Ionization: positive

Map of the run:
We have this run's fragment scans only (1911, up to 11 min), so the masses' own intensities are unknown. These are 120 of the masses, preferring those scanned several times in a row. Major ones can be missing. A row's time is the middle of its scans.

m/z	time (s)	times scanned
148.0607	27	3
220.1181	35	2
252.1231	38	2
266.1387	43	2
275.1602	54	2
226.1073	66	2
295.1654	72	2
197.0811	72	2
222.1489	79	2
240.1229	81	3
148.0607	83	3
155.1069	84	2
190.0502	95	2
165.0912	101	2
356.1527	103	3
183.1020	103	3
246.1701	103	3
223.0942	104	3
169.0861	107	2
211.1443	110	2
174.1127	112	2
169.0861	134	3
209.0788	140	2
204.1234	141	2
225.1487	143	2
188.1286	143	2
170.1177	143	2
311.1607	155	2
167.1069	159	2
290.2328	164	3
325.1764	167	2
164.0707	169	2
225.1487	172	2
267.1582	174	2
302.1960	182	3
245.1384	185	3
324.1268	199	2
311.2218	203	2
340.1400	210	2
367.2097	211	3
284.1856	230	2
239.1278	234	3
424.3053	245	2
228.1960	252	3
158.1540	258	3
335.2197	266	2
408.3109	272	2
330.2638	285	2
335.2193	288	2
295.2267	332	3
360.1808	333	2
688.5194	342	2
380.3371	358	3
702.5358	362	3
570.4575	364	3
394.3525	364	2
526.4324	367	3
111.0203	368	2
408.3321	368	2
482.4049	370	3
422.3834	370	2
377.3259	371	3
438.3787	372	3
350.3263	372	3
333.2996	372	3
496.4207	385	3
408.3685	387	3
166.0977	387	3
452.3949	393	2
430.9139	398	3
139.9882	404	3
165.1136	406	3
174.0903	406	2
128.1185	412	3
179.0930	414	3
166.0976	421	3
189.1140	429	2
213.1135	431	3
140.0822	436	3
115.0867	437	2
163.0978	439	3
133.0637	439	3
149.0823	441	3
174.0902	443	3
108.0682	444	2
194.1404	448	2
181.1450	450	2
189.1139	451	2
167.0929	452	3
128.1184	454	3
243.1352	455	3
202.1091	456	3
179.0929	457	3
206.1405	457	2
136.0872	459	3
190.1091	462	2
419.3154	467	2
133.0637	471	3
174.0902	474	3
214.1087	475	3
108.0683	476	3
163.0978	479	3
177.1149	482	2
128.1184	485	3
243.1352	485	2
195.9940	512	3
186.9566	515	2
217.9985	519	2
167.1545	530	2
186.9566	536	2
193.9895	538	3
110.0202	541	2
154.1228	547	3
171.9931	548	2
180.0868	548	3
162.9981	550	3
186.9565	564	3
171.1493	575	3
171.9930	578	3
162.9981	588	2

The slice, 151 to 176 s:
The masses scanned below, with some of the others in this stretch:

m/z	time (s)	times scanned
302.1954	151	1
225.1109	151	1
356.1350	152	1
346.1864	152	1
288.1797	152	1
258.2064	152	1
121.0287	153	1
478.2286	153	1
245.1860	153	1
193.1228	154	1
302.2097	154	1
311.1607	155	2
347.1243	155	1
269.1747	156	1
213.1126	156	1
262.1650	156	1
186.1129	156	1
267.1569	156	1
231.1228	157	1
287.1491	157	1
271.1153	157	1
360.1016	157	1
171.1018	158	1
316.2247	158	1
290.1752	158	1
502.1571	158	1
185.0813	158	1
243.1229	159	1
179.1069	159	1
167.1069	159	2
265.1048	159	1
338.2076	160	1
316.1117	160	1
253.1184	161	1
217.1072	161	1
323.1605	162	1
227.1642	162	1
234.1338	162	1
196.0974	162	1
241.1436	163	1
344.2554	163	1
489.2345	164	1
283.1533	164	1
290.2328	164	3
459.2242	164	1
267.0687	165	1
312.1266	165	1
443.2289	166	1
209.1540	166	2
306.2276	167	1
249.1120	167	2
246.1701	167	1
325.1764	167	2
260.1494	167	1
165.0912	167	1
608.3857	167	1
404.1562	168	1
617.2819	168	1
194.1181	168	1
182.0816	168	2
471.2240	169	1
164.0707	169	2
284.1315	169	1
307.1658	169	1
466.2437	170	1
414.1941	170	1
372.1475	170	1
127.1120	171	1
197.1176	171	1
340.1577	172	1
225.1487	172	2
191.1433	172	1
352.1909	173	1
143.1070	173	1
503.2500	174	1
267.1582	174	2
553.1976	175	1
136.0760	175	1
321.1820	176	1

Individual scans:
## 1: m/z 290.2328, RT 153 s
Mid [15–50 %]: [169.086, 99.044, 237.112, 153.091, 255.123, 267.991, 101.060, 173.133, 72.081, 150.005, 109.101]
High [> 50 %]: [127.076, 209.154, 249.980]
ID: Tentative composition C15H32NO4+. (p = 0.74).
Peak formulas, by exact mass:
- 99.044 C5H7O2+
- 101.060 C5H9O2+
- 109.101 C8H13+
- 127.076 C7H11O2+
- 153.091 C9H13O2+
- 173.133 C13H17+
- 209.154 C13H21O2+

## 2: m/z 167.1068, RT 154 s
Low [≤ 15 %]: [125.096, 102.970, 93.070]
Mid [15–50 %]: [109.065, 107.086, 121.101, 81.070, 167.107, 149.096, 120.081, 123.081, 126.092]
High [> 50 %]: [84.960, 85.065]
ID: Losses from the precursor: H2O to 149.096, C2H2O to 125.096, CH2O2 to 121.101, C2H4O2 to 107.086. Low-mass fragments fit 149.096 C10H13O+, 126.092 C7H12NO+, 125.096 C8H13O+, 123.081 C8H11O+, 121.101 C9H13+, 120.081 C8H10N+, 109.065 C7H9O+, 107.086 C8H11+, 93.070 C7H9+, 85.065 C5H9O+, 81.070 C6H9+. Often a marker: 120.081 (phenylalanine immonium); isomers are possible. No confident formula. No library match.

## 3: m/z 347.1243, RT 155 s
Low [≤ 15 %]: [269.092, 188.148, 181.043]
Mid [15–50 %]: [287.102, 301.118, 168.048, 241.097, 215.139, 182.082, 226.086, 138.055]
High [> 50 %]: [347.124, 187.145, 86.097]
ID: Tentative composition C17H19N2O6+. (p = 0.78).
Peak formulas, by exact mass:
- 86.097 C5H12N+
- 138.055 C7H8NO2+
- 182.082 C9H12NO3+
- 226.086 C14H12NO2+
- 241.097 C14H13N2O2+
- 269.092 C15H13N2O3+
- 287.102 C15H15N2O4+
- 301.118 C16H17N2O4+
- 347.124 C17H19N2O6+ (precursor)

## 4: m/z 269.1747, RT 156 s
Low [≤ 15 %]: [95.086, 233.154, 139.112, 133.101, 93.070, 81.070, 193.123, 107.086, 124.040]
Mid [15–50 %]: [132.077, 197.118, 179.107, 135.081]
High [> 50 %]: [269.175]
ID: Losses from the precursor: 2 H2O to 233.154. Low-mass fragments fit 139.112 C9H15O+, 135.081 C9H11O+, 133.101 C10H13+, 107.086 C8H11+, 95.086 C7H11+, 93.070 C7H9+, 81.070 C6H9+. No confident formula. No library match.

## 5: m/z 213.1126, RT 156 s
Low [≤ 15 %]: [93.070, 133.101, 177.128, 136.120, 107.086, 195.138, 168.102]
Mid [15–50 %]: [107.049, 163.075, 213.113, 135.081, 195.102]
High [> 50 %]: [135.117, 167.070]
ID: Likely formula C11H16O4 ([M+H]+, ion C11H17O4+). (p = 0.89).
Ranked candidates for C11H16O4 [M+H]+:
- 4-(3-hydroxypropyl)-2,6-dimethoxyphenol, COc1cc(CCCO)cc(OC)c1O (0.15)
- other (0.85)
Peak formulas, by exact mass:
- 93.070 C7H9+
- 107.049 C7H7O+
- 107.086 C8H11+
- 133.101 C10H13+
- 135.081 C9H11O+
- 135.117 C10H15+
- 163.075 C10H11O2+
- 167.070 C9H11O3+
- 195.102 C11H15O3+
- 213.113 C11H17O4+ (precursor)

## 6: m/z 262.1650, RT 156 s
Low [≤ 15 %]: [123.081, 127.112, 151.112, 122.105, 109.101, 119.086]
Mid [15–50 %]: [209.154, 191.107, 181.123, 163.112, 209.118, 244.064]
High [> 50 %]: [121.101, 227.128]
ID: Likely formula C12H20O5 ([M+NH4]+, ion C12H24NO5+). (p = 0.98).
Peak formulas, by exact mass:
- 109.101 C8H13+
- 119.086 C9H11+
- 121.101 C9H13+
- 123.081 C8H11O+
- 127.112 C8H15O+
- 151.112 C10H15O+
- 163.112 C11H15O+
- 181.123 C11H17O2+
- 191.107 C12H15O2+
- 209.118 C12H17O3+
- 227.128 C12H19O4+

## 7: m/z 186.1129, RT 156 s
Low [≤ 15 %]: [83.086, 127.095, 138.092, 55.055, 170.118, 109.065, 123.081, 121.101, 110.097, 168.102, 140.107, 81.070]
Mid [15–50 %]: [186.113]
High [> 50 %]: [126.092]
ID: Ion formula C9H16NO3+; adduct and structure open. (p = 0.99).
Peak formulas, by exact mass:
- 55.055 C4H7+
- 83.086 C6H11+
- 126.092 C7H12NO+
- 138.092 C8H12NO+
- 186.113 C9H16NO3+ (precursor)

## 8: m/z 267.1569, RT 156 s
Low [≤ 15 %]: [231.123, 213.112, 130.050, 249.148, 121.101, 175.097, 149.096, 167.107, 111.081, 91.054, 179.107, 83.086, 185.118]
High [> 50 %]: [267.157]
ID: Likely formula C13H24O4 ([M+Na]+, ion C13H24NaO4+). (p = 0.75).
Peak formulas, by exact mass:
- 83.086 C6H11+
- 91.054 C7H7+
- 111.081 C7H11O+
- 121.101 C9H13+
- 149.096 C10H13O+
- 167.107 C10H15O2+
- 175.097 C8H15O4+
- 179.107 C11H15O2+
- 185.118 C10H17O3+
- 267.157 C13H24NaO4+ (precursor)

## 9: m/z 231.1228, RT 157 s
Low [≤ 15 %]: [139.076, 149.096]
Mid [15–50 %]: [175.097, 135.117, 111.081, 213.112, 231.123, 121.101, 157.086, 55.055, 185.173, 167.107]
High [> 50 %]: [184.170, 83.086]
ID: Likely formula C11H18O5 ([M+H]+, ion C11H19O5+). (p = 0.86).
Ranked candidates for C11H18O5 [M+H]+:
- 8-(oxiran-2-ylmethoxy)-8-oxooctanoic acid, O=C(O)CCCCCCC(=O)OCC1CO1 (0.20)
- other (0.80)
Peak formulas, by exact mass:
- 55.055 C4H7+
- 83.086 C6H11+
- 111.081 C7H11O+
- 121.101 C9H13+
- 135.117 C10H15+
- 139.076 C8H11O2+
- 149.096 C10H13O+
- 157.086 C8H13O3+
- 167.107 C10H15O2+
- 175.097 C8H15O4+
- 213.112 C11H17O4+
- 231.123 C11H19O5+ (precursor)

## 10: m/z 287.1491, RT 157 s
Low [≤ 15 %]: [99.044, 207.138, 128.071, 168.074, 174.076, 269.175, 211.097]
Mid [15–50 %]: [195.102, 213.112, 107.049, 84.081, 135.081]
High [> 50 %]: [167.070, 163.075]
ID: Low-mass fragments fit 135.081 C9H11O+, 128.071 C6H10NO2+, 107.049 C7H7O+, 99.044 C5H7O2+, 84.081 C5H10N+. Often a marker: 84.081 (lysine or pipecolate immonium); isomers are possible. No confident formula. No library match.

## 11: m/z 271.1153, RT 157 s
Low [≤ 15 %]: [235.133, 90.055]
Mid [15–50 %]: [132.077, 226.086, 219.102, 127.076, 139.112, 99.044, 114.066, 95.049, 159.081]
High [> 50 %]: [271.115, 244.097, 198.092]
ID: Ion formula C11H20NaO6+; adduct and structure open. Another ion of the same compound would help confirm this.

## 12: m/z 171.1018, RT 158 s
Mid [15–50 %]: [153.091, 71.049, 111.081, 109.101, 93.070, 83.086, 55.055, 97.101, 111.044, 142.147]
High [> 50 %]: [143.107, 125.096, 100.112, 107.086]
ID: Losses from the precursor: H2O to 153.091, CO to 143.107, CH2O2 to 125.096, CH2O2 + H2O to 107.086. Low-mass fragments fit 143.107 C8H15O2+, 125.096 C8H13O+, 111.081 C7H11O+, 111.044 C6H7O2+, 109.101 C8H13+, 107.086 C8H11+, 97.101 C7H13+, 93.070 C7H9+, 83.086 C6H11+, 71.049 C4H7O+, 55.055 C4H7+. No confident formula. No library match.

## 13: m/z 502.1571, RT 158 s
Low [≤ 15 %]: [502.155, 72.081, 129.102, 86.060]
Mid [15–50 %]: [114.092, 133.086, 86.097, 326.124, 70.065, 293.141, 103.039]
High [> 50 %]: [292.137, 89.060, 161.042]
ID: Losses from the precursor: C6H8O6 to 326.124. Low-mass fragments fit 133.086 C6H13O3+, 129.102 C6H13N2O+, 114.092 C6H12NO+, 103.039 C4H7O3+, 89.060 C4H9O2+, 86.097 C5H12N+, 86.060 C4H8NO+, 72.081 C4H10N+, 70.065 C4H8N+. Often a marker: 133.086 (polyethylene glycol unit), 89.060 (polyethylene glycol unit), 86.097 (leucine or isoleucine immonium); isomers are possible. No confident formula. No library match.

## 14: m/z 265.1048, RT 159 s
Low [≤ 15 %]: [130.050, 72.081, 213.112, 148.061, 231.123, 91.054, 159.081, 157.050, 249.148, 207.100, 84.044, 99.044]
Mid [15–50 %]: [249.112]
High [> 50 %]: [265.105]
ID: Tentative composition C12H18NaO5+. A better scan would help confirm this.

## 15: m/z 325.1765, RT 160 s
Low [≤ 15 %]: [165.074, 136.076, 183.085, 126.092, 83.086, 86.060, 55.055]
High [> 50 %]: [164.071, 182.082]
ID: Tentative composition C16H25N2O5+. A better scan would help confirm this. (p = 0.75).
Peak formulas, by exact mass:
- 126.092 C7H12NO+
- 136.076 C8H10NO+
- 164.071 C9H10NO2+
- 182.082 C9H12NO3+

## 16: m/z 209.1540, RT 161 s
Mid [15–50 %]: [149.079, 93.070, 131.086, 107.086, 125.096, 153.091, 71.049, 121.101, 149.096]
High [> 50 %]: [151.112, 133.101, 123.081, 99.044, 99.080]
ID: Likely formula C13H20O2 ([M+H]+, ion C13H21O2+). (p = 0.77).
Ranked candidates for C13H20O2 [M+H]+:
- CC(=O)C=CC12OC1(C)CCCC2(C)C (0.22)
- 3,5,5-trimethyl-4-(3-oxobutyl)cyclohex-2-en-1-one, CC(=O)CCC1C(C)=CC(=O)CC1(C)C (0.09)
- other (0.69)
Peak formulas, by exact mass:
- 71.049 C4H7O+
- 93.070 C7H9+
- 99.044 C5H7O2+
- 99.080 C6H11O+
- 107.086 C8H11+
- 121.101 C9H13+
- 123.081 C8H11O+
- 125.096 C8H13O+
- 131.086 C10H11+
- 133.101 C10H13+
- 149.096 C10H13O+
- 151.112 C10H15O+
- 153.091 C9H13O2+

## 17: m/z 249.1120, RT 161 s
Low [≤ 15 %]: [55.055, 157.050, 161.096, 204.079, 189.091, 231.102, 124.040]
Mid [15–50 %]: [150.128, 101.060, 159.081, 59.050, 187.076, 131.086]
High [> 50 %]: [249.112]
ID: Ion formula C14H17O4+; adduct and structure open. A better scan would help confirm this. (p = 0.97).
Peak formulas, by exact mass:
- 55.055 C4H7+
- 59.050 C3H7O+
- 101.060 C5H9O2+
- 131.086 C10H11+
- 157.050 C7H9O4+
- 159.081 C11H11O+
- 161.096 C11H13O+
- 187.076 C12H11O2+
- 189.091 C12H13O2+
- 204.079 C12H12O3+•
- 231.102 C14H15O3+
- 249.112 C14H17O4+ (precursor)

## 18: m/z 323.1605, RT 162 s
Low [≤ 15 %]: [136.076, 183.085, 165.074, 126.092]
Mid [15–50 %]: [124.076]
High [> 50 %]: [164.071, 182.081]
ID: Tentative composition C16H23N2O5+. (p = 0.51).
Peak formulas, by exact mass:
- 124.076 C7H10NO+
- 136.076 C8H10NO+
- 164.071 C9H10NO2+
- 182.081 C9H12NO3+

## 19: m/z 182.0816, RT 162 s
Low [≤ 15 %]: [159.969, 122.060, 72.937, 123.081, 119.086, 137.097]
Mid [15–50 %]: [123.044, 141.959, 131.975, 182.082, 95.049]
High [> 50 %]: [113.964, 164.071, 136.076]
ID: Likely formula C9H11NO3 ([M+H]+, ion C9H12NO3+).

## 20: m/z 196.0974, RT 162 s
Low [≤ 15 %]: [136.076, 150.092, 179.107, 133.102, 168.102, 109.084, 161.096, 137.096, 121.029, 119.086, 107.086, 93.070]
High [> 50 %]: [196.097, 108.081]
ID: Likely formula C10H13NO3 ([M+H]+, ion C10H14NO3+). (p = 0.83).
Peak formulas, by exact mass:
- 108.081 C7H10N+
- 121.029 C7H5O2+
- 136.076 C8H10NO+
- 137.096 C9H13O+
- 150.092 C9H12NO+
- 168.102 C9H14NO2+
- 196.097 C10H14NO3+ (precursor)

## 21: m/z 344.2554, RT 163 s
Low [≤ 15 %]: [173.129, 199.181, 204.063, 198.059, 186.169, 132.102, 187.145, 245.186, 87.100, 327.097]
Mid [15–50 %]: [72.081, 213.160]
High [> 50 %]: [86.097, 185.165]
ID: Likely formula C17H33N3O4 ([M+H]+, ion C17H34N3O4+). (p = 0.96).
Ranked candidates for C17H33N3O4 [M+H]+:
- Val-Ile-Ile, CCC(C)C(NC(=O)C(NC(=O)C(N)C(C)C)C(C)CC)C(=O)O (0.06)
- Val-Ile-Leu, CCC(C)C(NC(=O)C(N)C(C)C)C(=O)NC(CC(C)C)C(=O)O (0.04)
- Val-Leu-Ile, CCC(C)C(NC(=O)C(CC(C)C)NC(=O)C(N)C(C)C)C(=O)O (0.03)
- other (0.87)
Peak formulas, by exact mass:
- 72.081 C4H10N+
- 86.097 C5H12N+
- 132.102 C6H14NO2+
- 173.129 C8H17N2O2+
- 185.165 C10H21N2O+
- 187.145 C9H19N2O2+
- 199.181 C11H23N2O+
- 213.160 C11H21N2O2+
- 245.186 C12H25N2O3+

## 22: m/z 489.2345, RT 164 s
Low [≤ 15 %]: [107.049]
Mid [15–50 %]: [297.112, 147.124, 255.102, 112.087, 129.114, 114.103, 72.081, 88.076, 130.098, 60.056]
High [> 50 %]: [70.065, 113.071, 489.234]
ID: Likely formula C24H32N4O7 ([M+H]+, ion C24H33N4O7+). (p = 0.86).
Peak formulas, by exact mass:
- 70.065 C4H8N+
- 72.081 C4H10N+
- 88.076 C4H10NO+
- 107.049 C7H7O+
- 112.087 C5H10N3+
- 113.071 C5H9N2O+
- 114.103 C5H12N3+
- 129.114 C5H13N4+
- 130.098 C5H12N3O+
- 147.124 C5H15N4O+
- 255.102 C16H15O3+
- 297.112 C18H17O4+
- 489.234 C24H33N4O7+ (precursor)

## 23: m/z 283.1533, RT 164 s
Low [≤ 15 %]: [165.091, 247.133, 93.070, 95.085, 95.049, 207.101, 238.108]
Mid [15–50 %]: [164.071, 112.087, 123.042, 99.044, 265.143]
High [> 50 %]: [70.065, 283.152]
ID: Losses from the precursor: H2O to 265.143, 2 H2O to 247.133. Low-mass fragments fit 112.087 C5H10N3+, 99.044 C5H7O2+, 95.085 C7H11+, 95.049 C6H7O+, 93.070 C7H9+, 70.065 C4H8N+. Often a marker: 70.065 (proline immonium); isomers are possible. No confident formula. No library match.

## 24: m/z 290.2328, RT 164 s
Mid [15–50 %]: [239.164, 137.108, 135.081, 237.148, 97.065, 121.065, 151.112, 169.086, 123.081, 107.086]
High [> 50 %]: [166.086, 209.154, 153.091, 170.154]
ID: Tentative composition C15H32NO4+. (p = 0.63).
Peak formulas, by exact mass:
- 97.065 C6H9O+
- 107.086 C8H11+
- 121.065 C8H9O+
- 123.081 C8H11O+
- 135.081 C9H11O+
- 151.112 C10H15O+
- 153.091 C9H13O2+
- 170.154 C10H20NO+
- 209.154 C13H21O2+

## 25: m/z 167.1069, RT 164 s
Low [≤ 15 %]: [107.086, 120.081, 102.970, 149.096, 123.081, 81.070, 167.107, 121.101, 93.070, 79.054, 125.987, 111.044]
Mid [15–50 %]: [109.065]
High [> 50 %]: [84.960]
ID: Losses from the precursor: C2H4O2 to 107.086. Low-mass fragments fit 149.096 C10H13O+, 123.081 C8H11O+, 121.101 C9H13+, 120.081 C8H10N+, 109.065 C7H9O+, 107.086 C8H11+, 93.070 C7H9+, 81.070 C6H9+. No confident formula. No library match.

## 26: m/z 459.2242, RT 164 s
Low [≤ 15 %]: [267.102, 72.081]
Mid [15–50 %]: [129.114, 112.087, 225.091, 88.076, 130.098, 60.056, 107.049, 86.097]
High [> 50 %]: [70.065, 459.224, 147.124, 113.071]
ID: Likely formula C23H30N4O6 ([M+H]+, ion C23H31N4O6+). A better scan would help confirm this. (p = 0.84).
Peak formulas, by exact mass:
- 70.065 C4H8N+
- 72.081 C4H10N+
- 86.097 C5H12N+
- 88.076 C4H10NO+
- 107.049 C7H7O+
- 112.087 C5H10N3+
- 113.071 C5H9N2O+
- 129.114 C5H13N4+
- 130.098 C5H12N3O+
- 147.124 C5H15N4O+
- 225.091 C15H13O2+
- 267.102 C17H15O3+
- 459.224 C23H31N4O6+ (precursor)

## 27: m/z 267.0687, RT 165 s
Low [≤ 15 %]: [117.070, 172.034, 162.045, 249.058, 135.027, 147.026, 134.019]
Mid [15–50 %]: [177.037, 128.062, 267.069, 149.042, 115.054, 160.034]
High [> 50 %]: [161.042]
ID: Tentative composition C13H15O4S+. (p = 0.61).
Peak formulas, by exact mass:
- 115.054 C9H7+
- 117.070 C9H9+
- 128.062 C10H8+•
- 135.027 C8H7S+
- 147.026 C9H7S+
- 149.042 C9H9S+
- 160.034 C10H8S+•
- 161.042 C10H9S+
- 172.034 C11H8S+•
- 177.037 C10H9OS+
- 249.058 C13H13O3S+
- 267.069 C13H15O4S+ (precursor)

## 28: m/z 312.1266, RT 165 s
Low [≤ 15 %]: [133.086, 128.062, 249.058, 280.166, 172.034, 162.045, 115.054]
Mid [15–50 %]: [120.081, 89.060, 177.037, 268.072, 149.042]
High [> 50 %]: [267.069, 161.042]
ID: Tentative composition C15H22NO4S+. (p = 0.59).
Peak formulas, by exact mass:
- 115.054 C9H7+
- 120.081 C8H10N+
- 128.062 C10H8+•
- 149.042 C9H9S+
- 161.042 C10H9S+
- 177.037 C10H9OS+
- 249.058 C13H13O3S+
- 267.069 C13H15O4S+

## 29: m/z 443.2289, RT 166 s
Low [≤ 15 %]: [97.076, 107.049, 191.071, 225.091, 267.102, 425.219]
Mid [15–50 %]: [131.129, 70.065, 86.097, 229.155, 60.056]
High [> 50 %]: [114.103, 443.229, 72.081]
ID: Likely formula C23H30N4O5 ([M+H]+, ion C23H31N4O5+). (p = 0.96).
Peak formulas, by exact mass:
- 70.065 C4H8N+
- 72.081 C4H10N+
- 86.097 C5H12N+
- 97.076 C5H9N2+
- 107.049 C7H7O+
- 114.103 C5H12N3+
- 131.129 C5H15N4+
- 191.071 C11H11O3+
- 225.091 C15H13O2+
- 229.155 C11H21N2O3+
- 267.102 C17H15O3+
- 425.219 C23H29N4O4+
- 443.229 C23H31N4O5+ (precursor)

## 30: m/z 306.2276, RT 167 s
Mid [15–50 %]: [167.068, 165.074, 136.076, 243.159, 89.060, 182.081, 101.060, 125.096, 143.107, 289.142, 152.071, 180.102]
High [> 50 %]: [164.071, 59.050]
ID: Tentative composition C15H32NO5+. (p = 0.56).
Peak formulas, by exact mass:
- 59.050 C3H7O+
- 89.060 C4H9O2+
- 101.060 C5H9O2+
- 125.096 C8H13O+
- 143.107 C8H15O2+
- 152.071 C8H10NO2+
- 243.159 C13H23O4+

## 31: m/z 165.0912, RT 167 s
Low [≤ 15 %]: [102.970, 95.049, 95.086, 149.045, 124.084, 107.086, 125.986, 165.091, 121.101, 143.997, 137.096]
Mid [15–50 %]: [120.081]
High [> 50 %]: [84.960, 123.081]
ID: Losses from the precursor: C2H2O to 123.081. Low-mass fragments fit 123.081 C8H11O+, 120.081 C8H10N+, 107.086 C8H11+, 95.086 C7H11+, 95.049 C6H7O+. Often a marker: 120.081 (phenylalanine immonium); isomers are possible. No confident formula. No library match.

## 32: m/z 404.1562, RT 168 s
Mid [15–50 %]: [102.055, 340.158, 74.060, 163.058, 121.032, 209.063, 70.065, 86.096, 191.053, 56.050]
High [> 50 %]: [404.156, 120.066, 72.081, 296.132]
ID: Low-mass fragments fit 120.066 C4H10NO3+, 102.055 C4H8NO2+, 86.096 C5H12N+, 74.060 C3H8NO+, 72.081 C4H10N+, 70.065 C4H8N+, 56.050 C3H6N+. Often a marker: 86.096 (leucine or isoleucine immonium), 70.065 (proline immonium); isomers are possible. Ranked ion formulas (unconfirmed): C18H30NO5S2+, score 0.26. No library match.

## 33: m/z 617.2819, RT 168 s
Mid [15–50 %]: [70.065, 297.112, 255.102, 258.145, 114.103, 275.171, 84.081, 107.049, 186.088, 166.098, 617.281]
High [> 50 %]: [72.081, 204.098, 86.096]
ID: Low-mass fragments fit 166.098 C8H12N3O+, 114.103 C5H12N3+, 107.049 C7H7O+, 86.096 C5H12N+, 84.081 C5H10N+, 72.081 C4H10N+, 70.065 C4H8N+. Often a marker: 86.096 (leucine or isoleucine immonium), 84.081 (lysine or pipecolate immonium), 70.065 (proline immonium); isomers are possible. Ranked ion formulas (unconfirmed): C30H41N4O10+, score 0.09. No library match.

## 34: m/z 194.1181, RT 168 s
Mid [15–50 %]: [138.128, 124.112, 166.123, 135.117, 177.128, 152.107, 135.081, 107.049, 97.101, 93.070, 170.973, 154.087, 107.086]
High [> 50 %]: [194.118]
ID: Tentative composition C11H16NO2+. (p = 0.74).
Peak formulas, by exact mass:
- 93.070 C7H9+
- 97.101 C7H13+
- 107.049 C7H7O+
- 107.086 C8H11+
- 124.112 C8H14N+
- 135.081 C9H11O+
- 135.117 C10H15+
- 138.128 C9H16N+
- 152.107 C9H14NO+
- 154.087 C8H12NO2+
- 166.123 C10H16NO+
- 194.118 C11H16NO2+ (precursor)

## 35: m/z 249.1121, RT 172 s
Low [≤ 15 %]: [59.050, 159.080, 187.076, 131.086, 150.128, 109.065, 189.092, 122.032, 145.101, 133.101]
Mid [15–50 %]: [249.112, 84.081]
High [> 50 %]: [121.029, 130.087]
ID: Low-mass fragments fit 131.086 C10H11+, 130.087 C6H12NO2+, 109.065 C7H9O+, 84.081 C5H10N+, 59.050 C3H7O+. Often a marker: 84.081 (lysine or pipecolate immonium); isomers are possible. No confident formula. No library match.

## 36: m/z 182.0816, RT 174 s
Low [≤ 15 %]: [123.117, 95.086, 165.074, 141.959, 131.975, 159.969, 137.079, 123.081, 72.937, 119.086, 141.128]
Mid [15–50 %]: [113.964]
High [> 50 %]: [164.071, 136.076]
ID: Likely formula C9H11NO3 ([M+H]+, ion C9H12NO3+). (p = 0.90).
Peak formulas, by exact mass:
- 95.086 C7H11+
- 123.081 C8H11O+
- 136.076 C8H10NO+
- 164.071 C9H10NO2+

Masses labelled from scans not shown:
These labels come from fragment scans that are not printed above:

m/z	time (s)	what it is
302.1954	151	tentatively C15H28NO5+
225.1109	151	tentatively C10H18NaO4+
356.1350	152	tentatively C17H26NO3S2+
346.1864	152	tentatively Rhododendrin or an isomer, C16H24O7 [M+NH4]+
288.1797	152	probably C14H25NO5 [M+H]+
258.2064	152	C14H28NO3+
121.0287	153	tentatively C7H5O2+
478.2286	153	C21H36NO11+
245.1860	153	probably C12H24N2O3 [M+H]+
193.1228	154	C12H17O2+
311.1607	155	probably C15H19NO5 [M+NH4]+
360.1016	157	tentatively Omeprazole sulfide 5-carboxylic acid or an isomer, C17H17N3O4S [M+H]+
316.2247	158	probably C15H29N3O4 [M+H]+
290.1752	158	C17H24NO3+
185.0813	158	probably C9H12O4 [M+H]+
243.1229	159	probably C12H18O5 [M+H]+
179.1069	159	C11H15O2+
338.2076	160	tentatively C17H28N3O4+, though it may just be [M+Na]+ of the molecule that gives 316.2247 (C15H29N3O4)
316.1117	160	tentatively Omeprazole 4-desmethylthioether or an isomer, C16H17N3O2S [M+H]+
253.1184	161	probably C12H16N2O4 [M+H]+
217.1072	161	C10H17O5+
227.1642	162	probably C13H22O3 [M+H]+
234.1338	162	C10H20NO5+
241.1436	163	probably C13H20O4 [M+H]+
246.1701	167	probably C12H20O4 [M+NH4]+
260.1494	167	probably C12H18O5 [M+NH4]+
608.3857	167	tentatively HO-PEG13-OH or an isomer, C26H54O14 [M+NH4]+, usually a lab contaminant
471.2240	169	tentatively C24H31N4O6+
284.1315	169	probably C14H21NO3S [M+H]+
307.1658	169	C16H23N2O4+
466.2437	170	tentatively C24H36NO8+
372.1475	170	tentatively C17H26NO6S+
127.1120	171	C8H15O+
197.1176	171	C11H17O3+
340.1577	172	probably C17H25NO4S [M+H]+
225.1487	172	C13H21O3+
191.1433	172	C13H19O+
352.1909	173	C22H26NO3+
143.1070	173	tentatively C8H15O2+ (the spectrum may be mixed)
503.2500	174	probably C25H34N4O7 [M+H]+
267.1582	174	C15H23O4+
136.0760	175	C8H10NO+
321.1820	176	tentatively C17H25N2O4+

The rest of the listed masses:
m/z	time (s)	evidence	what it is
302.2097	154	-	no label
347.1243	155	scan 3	tentatively C17H19N2O6+
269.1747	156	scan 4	no label
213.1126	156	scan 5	probably C11H16O4 [M+H]+
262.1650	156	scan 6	probably C12H20O5 [M+NH4]+
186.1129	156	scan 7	C9H16NO3+
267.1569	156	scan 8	probably C13H24O4 [M+Na]+
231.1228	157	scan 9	probably C11H18O5 [M+H]+
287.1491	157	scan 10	no label
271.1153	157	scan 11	probably C11H20NaO6+
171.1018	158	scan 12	no label
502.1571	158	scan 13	no label
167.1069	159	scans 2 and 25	no label
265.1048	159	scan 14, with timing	probably [M+Na]+ of the molecule that gives 243.1229 (C12H18O5)
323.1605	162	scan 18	tentatively C16H23N2O5+
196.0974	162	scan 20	probably C10H13NO3 [M+H]+
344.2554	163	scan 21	probably C17H33N3O4 [M+H]+
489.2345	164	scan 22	probably C24H32N4O7 [M+H]+
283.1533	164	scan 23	no label
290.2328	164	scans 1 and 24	tentatively C15H32NO4+
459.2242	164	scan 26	probably C23H30N4O6 [M+H]+
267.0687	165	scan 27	tentatively C13H15O4S+
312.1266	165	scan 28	tentatively C15H22NO4S+
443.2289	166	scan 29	probably C23H30N4O5 [M+H]+
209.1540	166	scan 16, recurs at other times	probably C13H20O2 [M+H]+ (perhaps background, or a peak's tail)
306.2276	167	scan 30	tentatively C15H32NO5+
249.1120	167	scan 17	probably C14H17O4+
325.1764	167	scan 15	tentatively C16H25N2O5+
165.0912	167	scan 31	no label
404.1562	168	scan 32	no label
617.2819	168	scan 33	no label
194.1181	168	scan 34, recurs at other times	tentatively C11H16NO2+ (perhaps background, or a peak's tail)
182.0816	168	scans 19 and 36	probably C9H11NO3 [M+H]+
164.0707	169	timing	probably [M+H-H2O]+ of the molecule that gives 182.0816 (C9H11NO3)
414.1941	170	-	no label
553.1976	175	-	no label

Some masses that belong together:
- At 159 s, 2 masses probably come from one molecule, C12H18O5: 243.1229 [M+H]+ and 265.1048 [M+Na]+.
- At 168 s, 2 masses probably come from one molecule, C9H11NO3: 182.0816 [M+H]+ and 164.0707 [M+H-H2O]+.